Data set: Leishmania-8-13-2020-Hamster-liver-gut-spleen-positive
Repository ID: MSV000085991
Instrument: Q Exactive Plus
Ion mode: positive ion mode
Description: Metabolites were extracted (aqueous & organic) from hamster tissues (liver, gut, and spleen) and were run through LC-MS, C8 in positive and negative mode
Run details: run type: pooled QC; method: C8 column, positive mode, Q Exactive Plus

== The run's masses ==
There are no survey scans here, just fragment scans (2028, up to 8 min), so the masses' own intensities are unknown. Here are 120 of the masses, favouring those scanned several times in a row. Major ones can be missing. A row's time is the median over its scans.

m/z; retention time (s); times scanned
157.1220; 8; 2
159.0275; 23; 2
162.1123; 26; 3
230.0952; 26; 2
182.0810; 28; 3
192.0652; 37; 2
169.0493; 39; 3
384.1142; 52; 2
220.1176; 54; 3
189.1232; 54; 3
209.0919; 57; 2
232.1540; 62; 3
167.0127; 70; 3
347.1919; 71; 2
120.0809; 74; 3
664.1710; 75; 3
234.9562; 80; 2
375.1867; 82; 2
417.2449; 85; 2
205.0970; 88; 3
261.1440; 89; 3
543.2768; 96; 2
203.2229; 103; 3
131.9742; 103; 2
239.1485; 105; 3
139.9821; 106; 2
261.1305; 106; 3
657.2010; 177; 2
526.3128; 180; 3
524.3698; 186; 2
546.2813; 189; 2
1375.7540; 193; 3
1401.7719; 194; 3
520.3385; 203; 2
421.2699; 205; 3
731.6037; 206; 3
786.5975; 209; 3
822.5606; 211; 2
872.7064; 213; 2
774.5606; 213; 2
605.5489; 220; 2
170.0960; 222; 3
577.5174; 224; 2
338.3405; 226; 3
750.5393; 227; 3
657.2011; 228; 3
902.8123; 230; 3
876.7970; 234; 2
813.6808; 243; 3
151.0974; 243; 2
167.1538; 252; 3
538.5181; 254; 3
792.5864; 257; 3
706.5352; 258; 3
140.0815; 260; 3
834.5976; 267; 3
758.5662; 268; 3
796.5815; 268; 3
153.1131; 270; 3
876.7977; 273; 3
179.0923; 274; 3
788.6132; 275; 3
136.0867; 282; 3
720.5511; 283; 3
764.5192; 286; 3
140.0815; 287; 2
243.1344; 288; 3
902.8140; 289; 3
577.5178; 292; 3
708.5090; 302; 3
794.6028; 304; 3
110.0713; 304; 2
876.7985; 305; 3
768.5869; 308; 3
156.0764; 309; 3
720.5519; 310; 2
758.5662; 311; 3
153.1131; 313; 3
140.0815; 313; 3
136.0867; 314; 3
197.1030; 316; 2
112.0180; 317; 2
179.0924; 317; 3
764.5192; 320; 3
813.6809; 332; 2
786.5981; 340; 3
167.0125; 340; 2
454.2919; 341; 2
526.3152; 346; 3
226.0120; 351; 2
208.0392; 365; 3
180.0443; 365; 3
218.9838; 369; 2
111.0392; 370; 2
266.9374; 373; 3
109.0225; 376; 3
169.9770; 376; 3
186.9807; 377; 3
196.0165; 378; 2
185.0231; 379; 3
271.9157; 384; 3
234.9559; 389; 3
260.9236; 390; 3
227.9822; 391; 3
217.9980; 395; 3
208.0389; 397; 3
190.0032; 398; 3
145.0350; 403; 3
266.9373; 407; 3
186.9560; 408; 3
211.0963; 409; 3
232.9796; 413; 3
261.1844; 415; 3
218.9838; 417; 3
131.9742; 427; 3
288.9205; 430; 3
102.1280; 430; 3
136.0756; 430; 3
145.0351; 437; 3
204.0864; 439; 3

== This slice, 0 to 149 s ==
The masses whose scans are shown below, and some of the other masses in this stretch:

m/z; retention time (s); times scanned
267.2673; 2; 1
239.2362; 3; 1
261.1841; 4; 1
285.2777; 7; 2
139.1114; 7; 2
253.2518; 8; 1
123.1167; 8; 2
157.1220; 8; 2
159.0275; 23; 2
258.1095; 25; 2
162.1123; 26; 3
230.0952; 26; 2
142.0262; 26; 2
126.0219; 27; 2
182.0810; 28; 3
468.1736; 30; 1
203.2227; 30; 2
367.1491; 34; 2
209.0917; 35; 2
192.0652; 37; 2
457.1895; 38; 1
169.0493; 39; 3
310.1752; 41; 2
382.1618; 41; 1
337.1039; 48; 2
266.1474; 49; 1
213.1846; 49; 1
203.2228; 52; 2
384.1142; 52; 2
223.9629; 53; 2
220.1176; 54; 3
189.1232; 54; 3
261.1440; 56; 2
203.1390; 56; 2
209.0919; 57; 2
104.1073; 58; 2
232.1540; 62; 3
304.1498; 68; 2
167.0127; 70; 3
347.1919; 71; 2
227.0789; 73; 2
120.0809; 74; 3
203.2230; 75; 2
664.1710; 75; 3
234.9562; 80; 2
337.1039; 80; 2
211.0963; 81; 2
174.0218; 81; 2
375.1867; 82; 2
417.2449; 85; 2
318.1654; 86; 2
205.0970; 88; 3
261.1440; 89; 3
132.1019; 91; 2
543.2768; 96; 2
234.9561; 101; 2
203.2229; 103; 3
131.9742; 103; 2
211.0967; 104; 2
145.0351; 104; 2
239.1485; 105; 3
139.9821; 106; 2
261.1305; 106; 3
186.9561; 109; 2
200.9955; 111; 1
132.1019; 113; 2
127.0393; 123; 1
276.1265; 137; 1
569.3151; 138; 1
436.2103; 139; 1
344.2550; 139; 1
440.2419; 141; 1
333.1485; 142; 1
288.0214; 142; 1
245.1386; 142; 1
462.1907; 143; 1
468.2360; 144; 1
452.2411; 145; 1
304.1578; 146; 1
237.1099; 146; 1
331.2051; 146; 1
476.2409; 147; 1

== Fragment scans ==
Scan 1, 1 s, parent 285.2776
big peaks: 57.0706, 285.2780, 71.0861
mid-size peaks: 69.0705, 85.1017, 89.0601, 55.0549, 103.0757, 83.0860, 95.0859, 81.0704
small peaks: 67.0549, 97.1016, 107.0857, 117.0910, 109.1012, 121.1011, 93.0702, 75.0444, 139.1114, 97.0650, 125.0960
Tentatively stearic acid, CCCCCCCCCCCCCCCCCC(=O)O or a related isomer (C18H36O2, [M+H]+). Estimated probability 0.51. Likely class: Fatty Acyls.
Annotated peaks: 55.0549 C4H7+; 57.0706 C4H9+; 67.0549 C5H7+; 69.0705 C5H9+; 71.0861 C5H11+; 75.0444 C3H7O2+; 81.0704 C6H9+; 83.0860 C6H11+; 85.1017 C6H13+; 93.0702 C7H9+; 95.0859 C7H11+; 97.0650 C6H9O+; 97.1016 C7H13+; 103.0757 C5H11O2+; 107.0857 C8H11+; 109.1012 C8H13+; 117.0910 C6H13O2+; 121.1011 C9H13+; 125.0960 C8H13O+; 139.1114 C9H15O+; 285.2780 C18H37O2+ (precursor)

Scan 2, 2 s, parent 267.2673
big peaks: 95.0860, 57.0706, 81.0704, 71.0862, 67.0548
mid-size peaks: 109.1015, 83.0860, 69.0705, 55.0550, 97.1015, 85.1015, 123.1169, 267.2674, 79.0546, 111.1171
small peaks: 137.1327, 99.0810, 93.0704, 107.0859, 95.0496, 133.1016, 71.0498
Comes out with scan 1, and together they fit one molecule, C18H36O2, as [M+H]+ there and [M+H-H2O]+ here. That would make the ion C18H35O+.
Annotated peaks: 55.0550 C4H7+; 57.0706 C4H9+; 67.0548 C5H7+; 69.0705 C5H9+; 71.0498 C4H7O+; 71.0862 C5H11+; 79.0546 C6H7+; 81.0704 C6H9+; 83.0860 C6H11+; 85.1015 C6H13+; 93.0704 C7H9+; 95.0860 C7H11+; 97.1015 C7H13+; 99.0810 C6H11O+; 107.0859 C8H11+; 109.1015 C8H13+; 111.1171 C8H15+; 123.1169 C9H15+; 137.1327 C10H17+; 267.2674 C18H35O+ (precursor)

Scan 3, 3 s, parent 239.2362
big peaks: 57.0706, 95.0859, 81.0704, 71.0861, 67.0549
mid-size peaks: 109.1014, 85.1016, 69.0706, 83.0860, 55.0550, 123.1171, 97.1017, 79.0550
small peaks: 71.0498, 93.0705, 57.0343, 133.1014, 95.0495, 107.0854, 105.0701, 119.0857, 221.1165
Composition C16H31O+; not identified further. Estimated probability 1.00. Likely class: Fatty Acyls.
Annotated peaks: 55.0550 C4H7+; 57.0343 C3H5O+; 57.0706 C4H9+; 67.0549 C5H7+; 69.0706 C5H9+; 71.0498 C4H7O+; 71.0861 C5H11+; 79.0550 C6H7+; 81.0704 C6H9+; 83.0860 C6H11+; 85.1016 C6H13+; 93.0705 C7H9+; 95.0859 C7H11+; 97.1017 C7H13+; 107.0854 C8H11+; 109.1014 C8H13+; 123.1171 C9H15+

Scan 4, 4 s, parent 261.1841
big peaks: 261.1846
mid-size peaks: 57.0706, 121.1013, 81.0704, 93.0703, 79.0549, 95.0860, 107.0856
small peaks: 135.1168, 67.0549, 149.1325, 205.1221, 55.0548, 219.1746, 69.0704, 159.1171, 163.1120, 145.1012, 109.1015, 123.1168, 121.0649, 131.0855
Composition C17H25O2+; not identified further. Estimated probability 0.99.
Annotated peaks: 55.0548 C4H7+; 57.0706 C4H9+; 67.0549 C5H7+; 69.0704 C5H9+; 79.0549 C6H7+; 81.0704 C6H9+; 93.0703 C7H9+; 95.0860 C7H11+; 107.0856 C8H11+; 109.1015 C8H13+; 121.0649 C8H9O+; 121.1013 C9H13+; 123.1168 C9H15+; 131.0855 C10H11+; 135.1168 C10H15+; 145.1012 C11H13+; 149.1325 C11H17+; 159.1171 C12H15+; 163.1120 C11H15O+ (loss of C6H10O); 205.1221 C13H17O2+ (loss of C4H8); 219.1746 C15H23O+ (loss of C2H2O); 261.1846 C17H25O2+ (precursor)

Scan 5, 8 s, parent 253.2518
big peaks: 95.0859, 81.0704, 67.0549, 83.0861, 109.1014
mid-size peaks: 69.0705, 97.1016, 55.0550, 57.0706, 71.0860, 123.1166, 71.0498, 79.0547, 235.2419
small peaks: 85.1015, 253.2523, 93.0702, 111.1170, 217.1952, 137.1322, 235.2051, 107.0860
Composition C17H33O+; not identified further. Estimated probability 1.00.
Annotated peaks: 55.0550 C4H7+; 57.0706 C4H9+; 67.0549 C5H7+; 69.0705 C5H9+; 71.0498 C4H7O+; 71.0860 C5H11+; 79.0547 C6H7+; 81.0704 C6H9+; 83.0861 C6H11+; 85.1015 C6H13+; 93.0702 C7H9+; 95.0859 C7H11+; 97.1016 C7H13+; 107.0860 C8H11+; 109.1014 C8H13+; 111.1170 C8H15+; 123.1166 C9H15+; 137.1322 C10H17+; 235.2419 C17H31+ (loss of H2O); 253.2523 C17H33O+ (precursor)

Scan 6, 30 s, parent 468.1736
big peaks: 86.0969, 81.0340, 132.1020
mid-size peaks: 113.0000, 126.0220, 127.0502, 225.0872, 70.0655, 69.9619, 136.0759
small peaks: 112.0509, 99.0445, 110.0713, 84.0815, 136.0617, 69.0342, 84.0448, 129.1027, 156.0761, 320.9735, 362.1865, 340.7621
Small ions: 127.0502 C5H7N2O2+, 110.0713 C5H8N3+, 86.0969 C5H12N+, 84.0815 C5H10N+, 84.0448 C4H6NO+, 81.0340 C5H5O+, 70.0655 C4H8N+, 69.0342 C4H5O+. Possible markers: 86.0969 (leucine or isoleucine immonium). Ranked ion formulas (unconfirmed): C17H31N3O10P+ 0.31.

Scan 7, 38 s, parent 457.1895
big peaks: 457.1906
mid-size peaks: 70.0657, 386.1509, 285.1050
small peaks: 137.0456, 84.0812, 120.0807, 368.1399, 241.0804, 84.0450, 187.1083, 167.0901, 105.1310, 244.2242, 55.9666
Small ions: 120.0807 C8H10N+, 84.0812 C5H10N+, 84.0450 C4H6NO+, 70.0657 C4H8N+. Possible markers: 120.0807 (phenylalanine immonium), 84.0812 (lysine or pipecolate immonium), 84.0450 (glutamate or glutamine fragment).

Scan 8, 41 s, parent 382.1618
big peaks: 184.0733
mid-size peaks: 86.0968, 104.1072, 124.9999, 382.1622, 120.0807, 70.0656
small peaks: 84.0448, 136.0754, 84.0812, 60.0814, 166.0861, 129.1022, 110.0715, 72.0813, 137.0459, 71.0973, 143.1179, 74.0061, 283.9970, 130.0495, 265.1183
Tentative composition C15H29NO8P+. Estimated probability 0.75.
Annotated peaks: 60.0814 C3H10N+; 70.0656 C4H8N+; 72.0813 C4H10N+; 84.0448 C4H6NO+; 84.0812 C5H10N+; 86.0968 C5H12N+; 104.1072 C5H14NO+; 120.0807 C8H10N+; 124.9999 C2H6O4P+; 130.0495 C5H8NO3+; 136.0754 C8H10NO+; 166.0861 C9H12NO2+; 184.0733 C5H15NO4P+; 382.1622 C15H29NO8P+ (precursor)

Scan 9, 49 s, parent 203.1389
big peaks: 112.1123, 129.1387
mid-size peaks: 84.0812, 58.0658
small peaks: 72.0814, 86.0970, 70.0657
Ion C9H19N2O3+, likely [M+H]+ of C9H18N2O3; structure open. Estimated probability 0.73.
Annotated peaks: 58.0658 C3H8N+; 72.0814 C4H10N+; 84.0812 C5H10N+; 112.1123 C7H14N+ (loss of C2H5NO3); 129.1387 C7H17N2+ (loss of C2H2O3)

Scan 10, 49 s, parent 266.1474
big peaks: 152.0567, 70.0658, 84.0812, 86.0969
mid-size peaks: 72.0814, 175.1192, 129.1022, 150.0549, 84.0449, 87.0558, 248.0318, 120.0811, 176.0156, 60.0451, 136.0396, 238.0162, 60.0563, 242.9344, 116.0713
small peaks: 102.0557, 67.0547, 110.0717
Small ions: 116.0713 C5H10NO2+, 102.0557 C4H8NO2+, 87.0558 C3H7N2O+, 86.0969 C5H12N+, 84.0812 C5H10N+, 84.0449 C4H6NO+, 72.0814 C4H10N+, 70.0658 C4H8N+, 67.0547 C5H7+, 60.0451 C2H6NO+. Possible markers: 86.0969 (leucine or isoleucine immonium), 84.0812 (lysine or pipecolate immonium), 84.0449 (glutamate or glutamine fragment).

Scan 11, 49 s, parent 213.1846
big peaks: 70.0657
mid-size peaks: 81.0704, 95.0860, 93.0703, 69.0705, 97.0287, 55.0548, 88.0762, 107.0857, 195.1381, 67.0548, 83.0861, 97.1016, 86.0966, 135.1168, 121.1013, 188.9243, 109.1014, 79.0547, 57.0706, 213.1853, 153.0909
Small ions: 109.1014 C8H13+, 97.1016 C7H13+, 95.0860 C7H11+, 83.0861 C6H11+, 81.0704 C6H9+, 69.0705 C5H9+, 67.0548 C5H7+, 57.0706 C4H9+, 55.0548 C4H7+.

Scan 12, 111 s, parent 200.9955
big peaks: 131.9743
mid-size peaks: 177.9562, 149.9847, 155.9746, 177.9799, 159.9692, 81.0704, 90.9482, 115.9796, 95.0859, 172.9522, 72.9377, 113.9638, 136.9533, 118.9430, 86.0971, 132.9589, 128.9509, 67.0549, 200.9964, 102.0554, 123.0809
Likely inorganic or metal-containing ion. Estimated probability 0.65.

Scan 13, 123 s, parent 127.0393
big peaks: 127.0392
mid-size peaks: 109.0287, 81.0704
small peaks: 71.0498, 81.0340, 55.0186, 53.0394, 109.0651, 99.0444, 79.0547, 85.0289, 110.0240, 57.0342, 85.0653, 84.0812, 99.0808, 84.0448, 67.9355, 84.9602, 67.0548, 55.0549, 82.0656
Precursor loses H2O to 109.0287, CO to 99.0444, CH2O2 to 81.0340, C2H2O3 to 53.0394. Small ions: 85.0289 C4H5O2+, 81.0340 C5H5O+, 79.0547 C6H7+, 71.0498 C4H7O+, 67.0548 C5H7+, 57.0342 C3H5O+, 55.0549 C4H7+, 55.0186 C3H3O+, 53.0394 C4H5+.

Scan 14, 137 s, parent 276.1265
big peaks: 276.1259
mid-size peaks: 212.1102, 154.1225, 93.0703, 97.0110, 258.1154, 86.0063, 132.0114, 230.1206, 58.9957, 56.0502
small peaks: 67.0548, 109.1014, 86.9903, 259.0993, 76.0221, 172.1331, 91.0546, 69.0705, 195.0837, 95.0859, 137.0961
[M+H]+ of C12H21NO4S; best candidate, uncertain: 2-(7-carboxyheptyl)-1,3-thiazolidine-4-carboxylic acid, O=C(O)CCCCCCCC1NC(C(=O)O)CS1. Estimated probability 0.68. Likely class: Carboxylic acids and derivatives.
Candidates for C12H21NO4S [M+H]+, with the chance of each: 2-(7-carboxyheptyl)-1,3-thiazolidine-4-carboxylic acid, O=C(O)CCCCCCCC1NC(C(=O)O)CS1, p=0.68; something else, p=0.32
Annotated peaks: 56.0502 C3H6N+; 58.9957 C2H3S+; 67.0548 C5H7+; 69.0705 C5H9+; 76.0221 C2H6NS+; 86.0063 C3H4NS+; 86.9903 C3H3OS+; 91.0546 C7H7+; 93.0703 C7H9+; 95.0859 C7H11+; 97.0110 C5H5S+; 109.1014 C8H13+; 132.0114 C4H6NO2S+; 137.0961 C9H13O+; 154.1225 C9H16NO+; 172.1331 C9H18NO2+; 195.0837 C11H15OS+; 212.1102 C11H18NOS+ (loss of CH2O2 + H2O); 230.1206 C11H20NO2S+ (loss of CH2O2); 258.1154 C12H20NO3S+ (loss of H2O); 259.0993 C12H19O4S+ (loss of NH3); 276.1259 C12H22NO4S+ (precursor)

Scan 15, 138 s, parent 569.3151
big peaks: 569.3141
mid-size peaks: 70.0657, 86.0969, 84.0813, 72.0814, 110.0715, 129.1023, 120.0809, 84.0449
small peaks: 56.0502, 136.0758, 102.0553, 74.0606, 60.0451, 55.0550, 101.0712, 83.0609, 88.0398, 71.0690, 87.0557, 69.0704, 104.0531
Small ions: 120.0809 C8H10N+, 102.0553 C4H8NO2+, 101.0712 C4H9N2O+, 86.0969 C5H12N+, 84.0813 C5H10N+, 84.0449 C4H6NO+, 74.0606 C3H8NO+, 72.0814 C4H10N+, 70.0657 C4H8N+, 60.0451 C2H6NO+, 56.0502 C3H6N+, 55.0550 C4H7+. Possible markers: 120.0809 (phenylalanine immonium), 86.0969 (leucine or isoleucine immonium), 84.0813 (lysine or pipecolate immonium). Ranked ion formulas (unconfirmed): C39H41N2O2+ 0.11.

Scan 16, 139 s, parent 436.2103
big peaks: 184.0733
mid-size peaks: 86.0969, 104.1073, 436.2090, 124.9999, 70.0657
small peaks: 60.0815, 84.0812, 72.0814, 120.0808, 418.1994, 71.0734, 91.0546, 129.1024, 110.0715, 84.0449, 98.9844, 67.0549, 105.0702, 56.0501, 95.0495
Tentative composition C19H35NO8P+. Estimated probability 0.66.
Annotated peaks: 60.0815 C3H10N+; 70.0657 C4H8N+; 72.0814 C4H10N+; 84.0812 C5H10N+; 86.0969 C5H12N+; 104.1073 C5H14NO+; 124.9999 C2H6O4P+; 184.0733 C5H15NO4P+; 436.2090 C19H35NO8P+ (precursor)

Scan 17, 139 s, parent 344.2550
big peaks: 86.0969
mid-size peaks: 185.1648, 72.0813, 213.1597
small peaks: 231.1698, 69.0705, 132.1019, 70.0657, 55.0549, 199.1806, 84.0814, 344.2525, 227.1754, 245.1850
Ion C17H34N3O4+, likely [M+H]+ of C17H33N3O4; structure open. Estimated probability 0.99. Likely class: Polypeptides.
Candidates for C17H33N3O4 [M+H]+, with the chance of each: Val-Ile-Ile, CCC(C)C(NC(=O)C(NC(=O)C(N)C(C)C)C(C)CC)C(=O)O, p=0.06; Val-Ile-Leu, CCC(C)C(NC(=O)C(N)C(C)C)C(=O)NC(CC(C)C)C(=O)O, p=0.04; Val-Leu-Ile, CCC(C)C(NC(=O)C(CC(C)C)NC(=O)C(N)C(C)C)C(=O)O, p=0.03; something else, p=0.87
Annotated peaks: 69.0705 C5H9+; 72.0813 C4H10N+; 86.0969 C5H12N+; 185.1648 C10H21N2O+; 213.1597 C11H21N2O2+; 231.1698 C11H23N2O3+; 344.2525 C17H34N3O4+ (precursor)

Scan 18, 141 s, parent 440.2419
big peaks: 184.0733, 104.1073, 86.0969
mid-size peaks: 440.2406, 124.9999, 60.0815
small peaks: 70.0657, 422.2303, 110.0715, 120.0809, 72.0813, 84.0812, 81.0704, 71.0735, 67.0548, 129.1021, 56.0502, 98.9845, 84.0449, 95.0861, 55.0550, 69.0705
Tentatively the lipid PC 11:0 (C19H38NO8P, [M+H]+). Estimated probability 0.94.
Annotated peaks: 60.0815 C3H10N+; 70.0657 C4H8N+; 72.0813 C4H10N+; 84.0812 C5H10N+; 86.0969 C5H12N+; 104.1073 C5H14NO+; 120.0809 C8H10N+; 124.9999 C2H6O4P+; 184.0733 C5H15NO4P+; 422.2303 C19H37NO7P+ (loss of H2O); 440.2406 C19H39NO8P+ (precursor)

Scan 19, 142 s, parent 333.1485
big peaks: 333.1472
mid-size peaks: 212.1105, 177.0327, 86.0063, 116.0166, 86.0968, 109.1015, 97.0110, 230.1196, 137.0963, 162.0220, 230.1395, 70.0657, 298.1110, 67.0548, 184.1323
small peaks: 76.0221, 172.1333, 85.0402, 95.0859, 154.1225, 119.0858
Tentative composition C14H25N2O5S+. Estimated probability 0.84.
Annotated peaks: 67.0548 C5H7+; 70.0657 C4H8N+; 76.0221 C2H6NS+; 85.0402 C3H5N2O+; 86.0063 C3H4NS+; 86.0968 C5H12N+; 95.0859 C7H11+; 97.0110 C5H5S+; 109.1015 C8H13+; 116.0166 C4H6NOS+; 119.0858 C9H11+; 137.0963 C9H13O+; 154.1225 C9H16NO+; 162.0220 C5H8NO3S+; 172.1333 C9H18NO2+; 177.0327 C5H9N2O3S+; 212.1105 C11H18NOS+; 230.1395 C11H20NO4+; 298.1110 C14H20NO4S+ (loss of H2O + NH3); 333.1472 C14H25N2O5S+ (precursor)

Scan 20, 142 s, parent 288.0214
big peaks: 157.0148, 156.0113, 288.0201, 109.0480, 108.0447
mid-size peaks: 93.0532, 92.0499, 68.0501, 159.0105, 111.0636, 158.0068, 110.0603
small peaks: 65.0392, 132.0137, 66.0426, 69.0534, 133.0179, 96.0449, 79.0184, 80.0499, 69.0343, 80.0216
Ion C10H11ClN3O3S+, likely [M+H]+ of C10H10ClN3O3S; structure open. A better scan would help confirm this. Estimated probability 0.74.
Candidates for C10H10ClN3O3S [M+H]+, with the chance of each: Cc1onc(NS(=O)(=O)c2ccc(N)cc2)c1Cl, p=0.47; something else, p=0.53
Annotated peaks: 65.0392 C5H5+; 68.0501 C4H6N+; 92.0499 C6H6N+; 108.0447 C6H6NO+; 110.0603 C6H8NO+; 156.0113 C6H6NO2S+; 288.0201 C10H11ClN3O3S+ (precursor)

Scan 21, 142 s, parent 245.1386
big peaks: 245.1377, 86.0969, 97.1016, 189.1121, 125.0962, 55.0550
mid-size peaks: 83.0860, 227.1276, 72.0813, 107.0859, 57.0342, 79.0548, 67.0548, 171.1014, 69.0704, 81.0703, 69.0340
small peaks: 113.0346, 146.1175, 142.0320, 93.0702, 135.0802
Precursor loses C6H10O5 to 83.0860. Small ions: 107.0859 C8H11+, 97.1016 C7H13+, 93.0702 C7H9+, 86.0969 C5H12N+, 83.0860 C6H11+, 81.0703 C6H9+, 79.0548 C6H7+, 72.0813 C4H10N+, 69.0704 C5H9+, 69.0340 C4H5O+, 67.0548 C5H7+, 57.0342 C3H5O+, 55.0550 C4H7+. Possible markers: 86.0969 (leucine or isoleucine immonium).

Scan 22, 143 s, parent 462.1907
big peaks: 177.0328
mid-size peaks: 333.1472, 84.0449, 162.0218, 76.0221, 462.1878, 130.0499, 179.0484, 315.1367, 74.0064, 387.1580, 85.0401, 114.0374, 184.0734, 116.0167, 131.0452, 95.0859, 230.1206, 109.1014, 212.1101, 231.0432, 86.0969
Ion C19H32N3O8S+, likely [M+H]+ of C19H31N3O8S; structure open. Estimated probability 0.86. Likely class: Carboxylic acids and derivatives.
Candidates for C19H31N3O8S [M+H]+, with the chance of each: CCCCCC1OC(=O)CC1SCC(NC(=O)CCC(N)C(=O)O)C(=O)NCC(=O)O (in silico), p=0.08; CCCCC=CC(CC(=O)O)SCC(NC(=O)CCC(N)C(=O)O)C(=O)NCC(=O)O (in silico), p=0.03; something else, p=0.89
Annotated peaks: 74.0064 C2H4NS+; 76.0221 C2H6NS+; 84.0449 C4H6NO+; 85.0401 C3H5N2O+; 86.0969 C5H12N+; 95.0859 C7H11+; 109.1014 C8H13+; 114.0374 C5H8NS+; 116.0167 C4H6NOS+; 130.0499 C5H8NO3+; 131.0452 C4H7N2O3+; 162.0218 C5H8NO3S+; 177.0328 C5H9N2O3S+; 179.0484 C5H11N2O3S+; 212.1101 C11H18NOS+; 230.1206 C11H20NO2S+; 231.0432 C8H11N2O4S+; 315.1367 C14H23N2O4S+; 333.1472 C14H25N2O5S+; 387.1580 C17H27N2O6S+ (loss of C2H5NO2); 462.1878 C19H32N3O8S+ (precursor)

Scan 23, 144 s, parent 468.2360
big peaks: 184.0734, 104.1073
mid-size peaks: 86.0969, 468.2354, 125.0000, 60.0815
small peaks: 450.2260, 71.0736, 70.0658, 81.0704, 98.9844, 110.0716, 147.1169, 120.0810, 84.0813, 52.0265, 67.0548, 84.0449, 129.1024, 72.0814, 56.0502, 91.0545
Tentatively the lipid LPC 12:2;O2 (C20H38NO9P, [M+H]+). Estimated probability 0.77.
Annotated peaks: 60.0815 C3H10N+; 86.0969 C5H12N+; 104.1073 C5H14NO+; 125.0000 C2H6O4P+; 184.0734 C5H15NO4P+; 450.2260 C20H37NO8P+ (loss of H2O); 468.2354 C20H39NO9P+ (precursor)

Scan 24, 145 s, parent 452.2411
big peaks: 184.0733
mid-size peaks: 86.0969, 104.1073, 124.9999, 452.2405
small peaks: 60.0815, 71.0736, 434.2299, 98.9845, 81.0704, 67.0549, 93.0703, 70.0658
Tentative composition C20H39NO8P+. Estimated probability 0.88. Likely class: Glycerophospholipids.
Annotated peaks: 60.0815 C3H10N+; 86.0969 C5H12N+; 104.1073 C5H14NO+; 124.9999 C2H6O4P+; 184.0733 C5H15NO4P+; 452.2405 C20H39NO8P+ (precursor)

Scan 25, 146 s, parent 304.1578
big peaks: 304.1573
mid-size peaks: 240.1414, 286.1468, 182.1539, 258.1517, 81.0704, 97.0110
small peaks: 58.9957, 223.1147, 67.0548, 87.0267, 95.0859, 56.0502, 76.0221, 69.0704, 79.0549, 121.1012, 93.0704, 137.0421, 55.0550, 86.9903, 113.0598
Ion C14H26NO4S+, likely [M+H]+ of C14H25NO4S; structure open. Estimated probability 0.71.
Annotated peaks: 55.0550 C4H7+; 56.0502 C3H6N+; 58.9957 C2H3S+; 67.0548 C5H7+; 69.0704 C5H9+; 76.0221 C2H6NS+; 79.0549 C6H7+; 81.0704 C6H9+; 86.9903 C3H3OS+; 87.0267 C4H7S+; 93.0704 C7H9+; 95.0859 C7H11+; 97.0110 C5H5S+; 113.0598 C6H9O2+; 121.1012 C9H13+; 137.0421 C8H9S+; 182.1539 C11H20NO+; 223.1147 C13H19OS+; 240.1414 C13H22NOS+ (loss of CH2O2 + H2O); 258.1517 C13H24NO2S+ (loss of CH2O2); 286.1468 C14H24NO3S+ (loss of H2O); 304.1573 C14H26NO4S+ (precursor)

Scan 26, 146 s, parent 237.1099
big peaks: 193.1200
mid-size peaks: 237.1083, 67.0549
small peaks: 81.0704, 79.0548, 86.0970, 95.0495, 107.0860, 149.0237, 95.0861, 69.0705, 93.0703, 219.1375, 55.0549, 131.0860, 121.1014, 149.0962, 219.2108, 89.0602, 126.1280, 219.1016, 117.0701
Ion C11H18NaO4+, likely [M+Na]+ of C11H18O4; structure open. Another ion of the same compound would help confirm this. Estimated probability 0.85.
Annotated peaks: 55.0549 C4H7+; 67.0549 C5H7+; 69.0705 C5H9+; 79.0548 C6H7+; 81.0704 C6H9+; 89.0602 C4H9O2+; 93.0703 C7H9+; 95.0495 C6H7O+; 95.0861 C7H11+; 107.0860 C8H11+; 117.0701 C9H9+; 121.1014 C9H13+; 131.0860 C10H11+; 149.0962 C10H13O+; 193.1200 C10H18NaO2+ (loss of CO2); 237.1083 C11H18NaO4+ (precursor)

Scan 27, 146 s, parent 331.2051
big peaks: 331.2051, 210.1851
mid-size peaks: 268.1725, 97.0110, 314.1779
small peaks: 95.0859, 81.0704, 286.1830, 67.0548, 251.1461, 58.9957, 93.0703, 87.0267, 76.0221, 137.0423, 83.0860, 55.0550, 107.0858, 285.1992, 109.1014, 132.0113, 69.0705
Ion C16H31N2O3S+, likely [M+H]+ of C16H30N2O3S; structure open. Estimated probability 0.83.
Annotated peaks: 55.0550 C4H7+; 58.9957 C2H3S+; 67.0548 C5H7+; 69.0705 C5H9+; 76.0221 C2H6NS+; 81.0704 C6H9+; 83.0860 C6H11+; 87.0267 C4H7S+; 93.0703 C7H9+; 95.0859 C7H11+; 97.0110 C5H5S+; 107.0858 C8H11+; 109.1014 C8H13+; 132.0113 C4H6NO2S+; 137.0423 C8H9S+; 210.1851 C13H24NO+; 251.1461 C15H23OS+; 268.1725 C15H26NOS+ (loss of CH5NO2); 285.1992 C15H29N2OS+ (loss of CH2O2); 286.1830 C15H28NO2S+ (loss of CH3NO); 314.1779 C16H28NO3S+ (loss of NH3); 331.2051 C16H31N2O3S+ (precursor)

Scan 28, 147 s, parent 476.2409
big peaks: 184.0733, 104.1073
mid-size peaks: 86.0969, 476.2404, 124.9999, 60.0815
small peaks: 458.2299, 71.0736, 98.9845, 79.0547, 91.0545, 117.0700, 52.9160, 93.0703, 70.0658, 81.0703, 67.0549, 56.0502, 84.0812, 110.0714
Ranked ion formulas (unconfirmed): C22H39NO8P+ 0.74. If right, neutral C22H38NO8P, [M+H]+. Under C22H39NO8P+: peaks explained: 458.2299 C22H37NO7P+, 184.0733 C5H15NO4P+, 124.9999 C2H6O4P+, 104.1073 C5H14NO+, 86.0969 C5H12N+, 60.0815 C3H10N+.

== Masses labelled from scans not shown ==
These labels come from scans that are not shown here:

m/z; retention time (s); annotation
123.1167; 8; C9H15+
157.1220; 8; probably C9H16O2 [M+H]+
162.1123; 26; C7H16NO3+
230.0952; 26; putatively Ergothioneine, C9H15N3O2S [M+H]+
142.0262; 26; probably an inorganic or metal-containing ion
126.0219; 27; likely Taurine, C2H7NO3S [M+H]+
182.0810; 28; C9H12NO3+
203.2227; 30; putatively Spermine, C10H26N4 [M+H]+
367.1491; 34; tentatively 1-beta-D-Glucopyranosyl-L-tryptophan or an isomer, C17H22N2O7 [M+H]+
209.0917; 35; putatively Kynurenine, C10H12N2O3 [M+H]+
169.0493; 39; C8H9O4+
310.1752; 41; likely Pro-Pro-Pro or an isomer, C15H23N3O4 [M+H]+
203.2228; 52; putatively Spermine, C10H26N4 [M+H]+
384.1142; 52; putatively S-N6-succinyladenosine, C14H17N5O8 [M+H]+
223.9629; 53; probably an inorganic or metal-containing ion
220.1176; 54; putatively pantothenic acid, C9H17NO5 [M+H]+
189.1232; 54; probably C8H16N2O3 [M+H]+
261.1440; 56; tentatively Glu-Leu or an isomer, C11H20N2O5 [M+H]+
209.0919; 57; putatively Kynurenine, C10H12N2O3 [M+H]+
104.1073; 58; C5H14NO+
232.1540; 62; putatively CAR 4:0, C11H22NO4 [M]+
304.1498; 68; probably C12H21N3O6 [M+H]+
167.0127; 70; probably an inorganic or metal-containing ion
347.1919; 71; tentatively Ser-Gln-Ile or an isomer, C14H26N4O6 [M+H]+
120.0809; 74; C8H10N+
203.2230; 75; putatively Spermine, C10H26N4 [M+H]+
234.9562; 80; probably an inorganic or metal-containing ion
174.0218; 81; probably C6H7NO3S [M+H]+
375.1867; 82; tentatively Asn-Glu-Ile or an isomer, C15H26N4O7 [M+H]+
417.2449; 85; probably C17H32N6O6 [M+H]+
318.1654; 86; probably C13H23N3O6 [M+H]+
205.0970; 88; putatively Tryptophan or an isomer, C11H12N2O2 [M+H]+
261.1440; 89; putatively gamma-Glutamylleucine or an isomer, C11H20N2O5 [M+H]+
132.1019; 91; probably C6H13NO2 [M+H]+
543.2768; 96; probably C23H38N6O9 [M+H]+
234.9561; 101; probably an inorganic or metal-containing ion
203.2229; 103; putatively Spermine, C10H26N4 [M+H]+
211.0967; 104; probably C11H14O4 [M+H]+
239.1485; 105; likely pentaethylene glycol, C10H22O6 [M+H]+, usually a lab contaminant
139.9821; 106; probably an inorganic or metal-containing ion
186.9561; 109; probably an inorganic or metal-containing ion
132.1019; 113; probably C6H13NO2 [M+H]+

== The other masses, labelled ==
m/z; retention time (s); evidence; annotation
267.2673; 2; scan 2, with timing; probably [M+H-H2O]+ of the molecule that gives 285.2777 (tentatively stearic acid or an isomer)
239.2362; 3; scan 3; C16H31O+
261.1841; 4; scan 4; C17H25O2+
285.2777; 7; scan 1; tentatively stearic acid or an isomer, C18H36O2 [M+H]+
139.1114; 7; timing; probably [M+H-H2O]+ of the molecule that gives 157.1220 (C9H16O2)
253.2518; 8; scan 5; C17H33O+
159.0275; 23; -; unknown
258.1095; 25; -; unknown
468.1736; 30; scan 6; unknown
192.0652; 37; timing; probably [M+H-NH3]+ of the molecule that gives 209.0917 (putatively Kynurenine)
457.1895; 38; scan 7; unknown
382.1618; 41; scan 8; tentatively C15H29NO8P+
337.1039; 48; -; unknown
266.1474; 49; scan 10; unknown
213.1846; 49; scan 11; unknown
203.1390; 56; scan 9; probably C9H18N2O3 [M+H]+
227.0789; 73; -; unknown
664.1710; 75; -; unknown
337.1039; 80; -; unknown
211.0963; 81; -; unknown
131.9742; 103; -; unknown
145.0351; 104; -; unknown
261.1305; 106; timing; probably [M+Na]+ of the molecule that gives 239.1485 (likely pentaethylene glycol), usually a lab contaminant
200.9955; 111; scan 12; probably an inorganic or metal-containing ion
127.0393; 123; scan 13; unknown
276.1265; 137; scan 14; tentatively 2-(7-carboxyheptyl)-1,3-thiazolidine-4-carboxylic acid, C12H21NO4S [M+H]+
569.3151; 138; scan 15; unknown
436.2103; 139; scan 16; tentatively C19H35NO8P+
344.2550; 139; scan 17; probably C17H33N3O4 [M+H]+
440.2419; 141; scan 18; tentatively PC 11:0, C19H38NO8P [M+H]+
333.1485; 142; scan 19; tentatively C14H25N2O5S+
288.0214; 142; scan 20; probably C10H10ClN3O3S [M+H]+
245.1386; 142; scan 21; unknown
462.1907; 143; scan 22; probably C19H31N3O8S [M+H]+
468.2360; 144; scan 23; tentatively LPC 12:2;O2, C20H38NO9P [M+H]+
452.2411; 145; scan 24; tentatively C20H39NO8P+
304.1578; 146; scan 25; probably C14H25NO4S [M+H]+
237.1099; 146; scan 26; probably C11H18O4 [M+Na]+
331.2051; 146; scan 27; probably C16H30N2O3S [M+H]+
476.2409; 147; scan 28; unknown

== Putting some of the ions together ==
- At 7 s, 2 masses probably come from one molecule, tentatively stearic acid or an isomer (C18H36O2): 285.2777 [M+H]+ and 267.2673 [M+H-H2O]+.
- At 8 s, 2 masses probably come from one molecule, C9H16O2: 157.1220 [M+H]+ and 139.1114 [M+H-H2O]+.
- At 35 s, 2 masses probably come from one molecule, putatively Kynurenine (C10H12N2O3): 209.0917 [M+H]+ and 192.0652 [M+H-NH3]+.
- At 105 s, 2 masses probably come from one molecule, likely pentaethylene glycol (C10H22O6), usually a lab contaminant: 239.1485 [M+H]+ and 261.1305 [M+Na]+.